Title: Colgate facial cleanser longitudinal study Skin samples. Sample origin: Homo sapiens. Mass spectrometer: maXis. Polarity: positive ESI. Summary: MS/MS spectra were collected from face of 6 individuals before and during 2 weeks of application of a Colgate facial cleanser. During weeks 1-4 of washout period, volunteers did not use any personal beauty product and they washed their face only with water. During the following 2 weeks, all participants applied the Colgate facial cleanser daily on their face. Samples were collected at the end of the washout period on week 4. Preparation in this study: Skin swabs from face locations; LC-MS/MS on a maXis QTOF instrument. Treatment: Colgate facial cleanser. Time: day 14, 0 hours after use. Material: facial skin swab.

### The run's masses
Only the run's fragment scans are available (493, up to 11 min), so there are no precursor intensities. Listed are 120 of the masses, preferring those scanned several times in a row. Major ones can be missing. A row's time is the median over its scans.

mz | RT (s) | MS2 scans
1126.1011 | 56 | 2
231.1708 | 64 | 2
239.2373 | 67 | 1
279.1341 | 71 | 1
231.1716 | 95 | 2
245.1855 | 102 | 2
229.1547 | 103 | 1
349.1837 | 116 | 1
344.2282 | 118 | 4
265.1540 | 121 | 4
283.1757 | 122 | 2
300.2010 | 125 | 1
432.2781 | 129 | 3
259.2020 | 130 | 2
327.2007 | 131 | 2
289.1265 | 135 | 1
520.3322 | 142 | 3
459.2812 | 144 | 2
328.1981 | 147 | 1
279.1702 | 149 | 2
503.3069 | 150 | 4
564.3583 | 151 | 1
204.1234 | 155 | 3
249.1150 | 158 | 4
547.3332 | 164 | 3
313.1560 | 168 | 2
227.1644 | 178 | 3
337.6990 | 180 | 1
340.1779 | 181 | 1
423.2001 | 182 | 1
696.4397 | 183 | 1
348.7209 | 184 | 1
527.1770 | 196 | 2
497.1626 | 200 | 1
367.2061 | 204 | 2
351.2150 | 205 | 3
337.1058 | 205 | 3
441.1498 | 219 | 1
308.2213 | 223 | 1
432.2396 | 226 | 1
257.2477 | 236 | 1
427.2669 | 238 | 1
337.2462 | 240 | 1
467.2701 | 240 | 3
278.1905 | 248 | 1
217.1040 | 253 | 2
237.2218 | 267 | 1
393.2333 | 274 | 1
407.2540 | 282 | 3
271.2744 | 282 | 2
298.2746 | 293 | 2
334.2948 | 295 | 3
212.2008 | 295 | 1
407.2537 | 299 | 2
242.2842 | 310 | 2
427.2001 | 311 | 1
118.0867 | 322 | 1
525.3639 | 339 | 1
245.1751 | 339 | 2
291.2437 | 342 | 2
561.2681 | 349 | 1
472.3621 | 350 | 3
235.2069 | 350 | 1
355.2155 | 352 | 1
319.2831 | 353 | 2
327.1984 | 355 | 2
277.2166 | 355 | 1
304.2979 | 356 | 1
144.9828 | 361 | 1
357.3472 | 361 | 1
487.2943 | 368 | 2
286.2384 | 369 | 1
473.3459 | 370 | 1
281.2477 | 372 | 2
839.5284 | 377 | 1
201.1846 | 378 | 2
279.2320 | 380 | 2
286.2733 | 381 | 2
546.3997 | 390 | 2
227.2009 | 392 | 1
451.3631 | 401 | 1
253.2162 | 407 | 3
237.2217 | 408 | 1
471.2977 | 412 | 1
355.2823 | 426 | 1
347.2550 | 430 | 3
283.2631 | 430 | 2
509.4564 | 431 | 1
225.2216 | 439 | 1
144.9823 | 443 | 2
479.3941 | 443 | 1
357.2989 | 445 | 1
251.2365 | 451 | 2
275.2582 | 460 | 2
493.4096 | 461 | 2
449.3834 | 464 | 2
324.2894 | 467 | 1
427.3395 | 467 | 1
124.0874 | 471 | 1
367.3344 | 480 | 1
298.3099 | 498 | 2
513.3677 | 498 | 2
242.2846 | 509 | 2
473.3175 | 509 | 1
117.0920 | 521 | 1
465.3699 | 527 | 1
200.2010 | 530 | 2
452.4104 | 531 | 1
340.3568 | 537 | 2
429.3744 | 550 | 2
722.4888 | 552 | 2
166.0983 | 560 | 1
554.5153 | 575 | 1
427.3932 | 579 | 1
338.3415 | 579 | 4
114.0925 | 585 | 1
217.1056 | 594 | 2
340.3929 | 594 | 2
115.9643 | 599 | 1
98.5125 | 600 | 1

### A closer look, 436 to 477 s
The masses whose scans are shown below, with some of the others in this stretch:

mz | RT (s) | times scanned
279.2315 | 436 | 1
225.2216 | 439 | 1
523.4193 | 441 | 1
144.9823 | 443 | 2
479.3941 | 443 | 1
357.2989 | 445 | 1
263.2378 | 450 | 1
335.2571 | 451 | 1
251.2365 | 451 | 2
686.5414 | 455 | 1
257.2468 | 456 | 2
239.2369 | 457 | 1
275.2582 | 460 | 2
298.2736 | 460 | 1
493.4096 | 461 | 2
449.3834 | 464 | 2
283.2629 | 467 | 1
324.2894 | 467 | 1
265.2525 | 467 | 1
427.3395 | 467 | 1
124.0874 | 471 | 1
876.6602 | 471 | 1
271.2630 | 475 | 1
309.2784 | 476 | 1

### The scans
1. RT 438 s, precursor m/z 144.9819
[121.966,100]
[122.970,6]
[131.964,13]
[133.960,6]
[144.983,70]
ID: Reads as inorganic or metal-containing ion.

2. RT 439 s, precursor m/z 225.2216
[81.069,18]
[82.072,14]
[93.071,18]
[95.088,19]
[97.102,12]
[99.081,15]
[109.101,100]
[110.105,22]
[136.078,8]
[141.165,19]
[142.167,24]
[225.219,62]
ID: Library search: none. Tentative formulas, best first: C15H29O+ 0.53. Under C15H29O+: assigned product ions: 109.101 C8H13+, 99.081 C6H11O+, 97.102 C7H13+, 81.069 C6H9+.

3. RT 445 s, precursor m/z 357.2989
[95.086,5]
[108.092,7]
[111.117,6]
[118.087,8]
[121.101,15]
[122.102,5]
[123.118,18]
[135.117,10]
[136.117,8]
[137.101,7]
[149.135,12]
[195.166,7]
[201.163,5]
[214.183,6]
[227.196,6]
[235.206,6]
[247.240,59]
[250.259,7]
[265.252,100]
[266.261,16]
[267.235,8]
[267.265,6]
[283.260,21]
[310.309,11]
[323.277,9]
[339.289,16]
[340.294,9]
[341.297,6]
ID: C21H41O4+; most likely C21H40O4 as [M+H]+. No structure assigned.
Peak assignments: 339.289 C21H39O3+; 265.252 C18H33O+; 247.240 C18H31+; 135.117 C10H15+; 123.118 C9H15+; 121.101 C9H13+; 111.117 C8H15+; 95.086 C7H11+

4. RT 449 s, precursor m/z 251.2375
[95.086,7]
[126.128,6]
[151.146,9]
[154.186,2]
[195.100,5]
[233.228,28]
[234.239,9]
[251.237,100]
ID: Ion formula probably C17H31O+.
Peak assignments: 251.237 C17H31O+ (precursor); 233.228 C17H29+; 95.086 C7H11+
Ranked candidates for C17H30O [M+H]+: CCC(O)C1C2CCC3C2C(C)(C)CCCC31C: 0.20; 5,5,7-trimethyltricyclo[6.6.0.02,7]tetradecan-3-ol, CC1(C)CC(O)C2C3CCCCCCC3C2(C)C1: 0.09; other: 0.71

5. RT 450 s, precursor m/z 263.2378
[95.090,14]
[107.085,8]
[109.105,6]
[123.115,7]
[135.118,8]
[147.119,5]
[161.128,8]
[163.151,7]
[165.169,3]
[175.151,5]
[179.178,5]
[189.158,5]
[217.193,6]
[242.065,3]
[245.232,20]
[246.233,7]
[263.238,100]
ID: Composition C18H31O+; not identified further.

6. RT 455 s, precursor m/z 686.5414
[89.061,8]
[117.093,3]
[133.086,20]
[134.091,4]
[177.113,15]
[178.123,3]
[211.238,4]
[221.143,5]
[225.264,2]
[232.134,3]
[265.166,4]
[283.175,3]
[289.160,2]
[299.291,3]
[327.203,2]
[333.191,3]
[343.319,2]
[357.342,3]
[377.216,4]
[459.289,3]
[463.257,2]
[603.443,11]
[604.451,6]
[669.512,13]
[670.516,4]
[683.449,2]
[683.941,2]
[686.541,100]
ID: C35H76NO11+; most likely C35H72O11 as [M+NH4]+. No structure assigned. Class: Organooxygen compounds.
Peak assignments: 686.541 C35H76NO11+ (precursor); 669.512 C35H73O11+; 377.216 C18H33O8+; 343.319 C21H43O3+; 333.191 C16H29O7+; 327.203 C14H31O8+; 283.175 C12H27O7+; 232.134 C14H18NO2+; 178.123 C11H16NO+; 177.113 C8H17O4+; 133.086 C6H13O3+; 89.061 C4H9O2+
Ranked candidates for C35H72O11 [M+NH4]+: CCCCCCCCCCCCCCCOCCOCCOCCOCCOCCOCCOCCOCCOCCOCCO: 0.20; other: 0.80

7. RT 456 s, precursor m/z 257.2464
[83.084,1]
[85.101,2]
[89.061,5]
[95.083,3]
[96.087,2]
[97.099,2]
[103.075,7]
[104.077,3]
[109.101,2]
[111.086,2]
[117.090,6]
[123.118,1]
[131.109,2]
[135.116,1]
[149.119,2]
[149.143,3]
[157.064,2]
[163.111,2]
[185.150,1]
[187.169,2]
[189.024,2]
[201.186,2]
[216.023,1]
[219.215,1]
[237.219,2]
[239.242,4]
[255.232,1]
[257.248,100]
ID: Composition C16H33O2+; not identified further.

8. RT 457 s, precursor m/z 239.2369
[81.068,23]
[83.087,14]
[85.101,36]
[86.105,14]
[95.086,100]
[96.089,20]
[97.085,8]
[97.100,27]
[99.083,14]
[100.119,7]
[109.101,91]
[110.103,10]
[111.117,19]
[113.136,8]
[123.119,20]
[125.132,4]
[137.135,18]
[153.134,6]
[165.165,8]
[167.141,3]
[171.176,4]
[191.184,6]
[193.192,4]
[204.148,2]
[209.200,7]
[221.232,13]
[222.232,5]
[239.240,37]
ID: C16H31O+; most likely C16H32O2 as [M+H-H2O]+. No structure assigned. Class: Fatty Acyls. This scan alone may not settle the call.
Peak assignments: 125.132 C9H17+; 111.117 C8H15+; 109.101 C8H13+; 97.100 C7H13+; 95.086 C7H11+; 85.101 C6H13+
Ranked candidates for C16H32O2 [M+H-H2O]+: Palmitic acid, CCCCCCCCCCCCCCCC(=O)O: 0.26; 2,3-dimethyltetradecanoic acid, CCCCCCCCCCCC(C)C(C)C(=O)O: 0.06; 3,5-dimethyl-tetradecanoic acid, CCCCCCCCCC(C)CC(C)CC(=O)O: 0.03; other: 0.65

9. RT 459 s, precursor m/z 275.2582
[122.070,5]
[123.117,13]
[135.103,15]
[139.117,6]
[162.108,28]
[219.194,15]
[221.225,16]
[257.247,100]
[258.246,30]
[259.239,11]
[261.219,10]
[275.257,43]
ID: Ion formula probably C16H35O3+. This scan alone may not settle the call.
Peak assignments: 275.257 C16H35O3+ (precursor); 257.247 C16H33O2+; 221.225 C16H29+; 219.194 C12H27O3+; 123.117 C9H15+

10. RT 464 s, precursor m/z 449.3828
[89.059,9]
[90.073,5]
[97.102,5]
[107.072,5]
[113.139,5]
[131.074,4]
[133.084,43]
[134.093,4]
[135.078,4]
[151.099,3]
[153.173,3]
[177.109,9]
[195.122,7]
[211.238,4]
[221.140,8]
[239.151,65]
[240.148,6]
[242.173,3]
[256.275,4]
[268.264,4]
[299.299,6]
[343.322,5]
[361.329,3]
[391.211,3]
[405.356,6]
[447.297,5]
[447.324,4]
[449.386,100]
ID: Composition C25H53O6+; not identified further. This scan alone may not settle the call.

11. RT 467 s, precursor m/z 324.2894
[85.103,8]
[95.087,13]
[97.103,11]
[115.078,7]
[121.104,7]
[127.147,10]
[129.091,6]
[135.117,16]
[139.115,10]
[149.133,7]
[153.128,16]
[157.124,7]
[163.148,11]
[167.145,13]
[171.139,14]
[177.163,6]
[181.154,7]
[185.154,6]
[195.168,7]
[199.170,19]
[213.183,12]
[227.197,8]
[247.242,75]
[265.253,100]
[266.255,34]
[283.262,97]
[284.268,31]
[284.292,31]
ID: Ion formula probably C20H38NO2+.
Peak assignments: 283.262 C18H35O2+; 265.253 C18H33O+; 247.242 C18H31+; 213.183 C13H25O2+; 199.170 C12H23O2+; 185.154 C11H21O2+; 177.163 C13H21+; 171.139 C10H19O2+; 163.148 C12H19+; 153.128 C10H17O+; 149.133 C11H17+; 135.117 C10H15+; 129.091 C7H13O2+; 127.147 C9H19+

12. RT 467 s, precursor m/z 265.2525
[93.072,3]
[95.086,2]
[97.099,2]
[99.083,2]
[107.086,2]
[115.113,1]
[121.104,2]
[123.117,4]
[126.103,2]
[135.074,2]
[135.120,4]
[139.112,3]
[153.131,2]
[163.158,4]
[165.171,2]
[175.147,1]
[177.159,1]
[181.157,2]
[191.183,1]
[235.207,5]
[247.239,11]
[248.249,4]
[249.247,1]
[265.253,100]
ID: Ion formula probably C18H33O+.

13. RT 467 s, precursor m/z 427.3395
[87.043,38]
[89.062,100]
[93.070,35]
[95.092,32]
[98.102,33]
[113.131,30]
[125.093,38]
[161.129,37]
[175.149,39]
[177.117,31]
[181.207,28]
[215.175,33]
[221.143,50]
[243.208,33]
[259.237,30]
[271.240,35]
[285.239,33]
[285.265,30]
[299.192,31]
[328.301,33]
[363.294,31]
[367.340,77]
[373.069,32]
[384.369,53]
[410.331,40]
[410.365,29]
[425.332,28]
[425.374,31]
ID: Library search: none. No formula scored well. Low-mass fragments fit 93.070 C7H9+, 87.043 C4H7O2+.

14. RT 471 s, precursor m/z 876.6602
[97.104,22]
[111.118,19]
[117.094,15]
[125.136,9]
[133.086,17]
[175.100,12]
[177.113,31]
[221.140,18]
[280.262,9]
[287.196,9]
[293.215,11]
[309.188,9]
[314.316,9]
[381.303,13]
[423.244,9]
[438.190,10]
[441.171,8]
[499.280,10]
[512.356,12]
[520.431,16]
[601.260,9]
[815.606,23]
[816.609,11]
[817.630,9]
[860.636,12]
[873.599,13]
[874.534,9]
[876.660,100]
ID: Composition C44H94NO15+; not identified further. This scan alone may not settle the call.
Peak assignments: 876.660 C44H94NO15+ (precursor); 860.636 C43H90NO15+; 815.606 C42H87O14+; 309.188 C14H29O7+; 280.262 C18H34NO+; 177.113 C8H17O4+; 133.086 C6H13O3+; 111.118 C8H15+

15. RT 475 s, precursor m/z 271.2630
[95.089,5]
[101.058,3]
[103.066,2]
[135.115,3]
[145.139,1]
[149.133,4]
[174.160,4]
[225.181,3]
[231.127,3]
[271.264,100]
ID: Ion formula probably C17H35O2+.

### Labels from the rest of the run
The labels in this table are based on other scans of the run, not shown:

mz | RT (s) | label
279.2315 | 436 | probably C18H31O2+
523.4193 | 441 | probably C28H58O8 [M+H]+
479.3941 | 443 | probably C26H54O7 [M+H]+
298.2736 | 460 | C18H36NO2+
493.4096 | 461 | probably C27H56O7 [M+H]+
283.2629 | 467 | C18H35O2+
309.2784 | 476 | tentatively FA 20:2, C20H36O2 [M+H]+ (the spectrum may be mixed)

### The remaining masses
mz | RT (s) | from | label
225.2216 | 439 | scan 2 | unknown
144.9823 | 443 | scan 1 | probably an inorganic or metal-containing ion
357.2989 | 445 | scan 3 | probably C21H40O4 [M+H]+
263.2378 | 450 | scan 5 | probably C18H31O+
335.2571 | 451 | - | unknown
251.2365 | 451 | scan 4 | tentatively C17H31O+
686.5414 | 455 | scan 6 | probably C35H72O11 [M+NH4]+
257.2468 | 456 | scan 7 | probably C16H33O2+
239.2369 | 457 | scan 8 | probably C16H32O2 [M+H-H2O]+
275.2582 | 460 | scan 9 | tentatively C16H35O3+
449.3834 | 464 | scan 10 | probably C25H53O6+
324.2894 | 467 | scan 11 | tentatively C20H38NO2+
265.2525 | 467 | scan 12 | tentatively C18H33O+
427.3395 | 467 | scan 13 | unknown
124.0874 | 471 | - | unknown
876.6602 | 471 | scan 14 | probably C44H94NO15+
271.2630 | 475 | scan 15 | tentatively C17H35O2+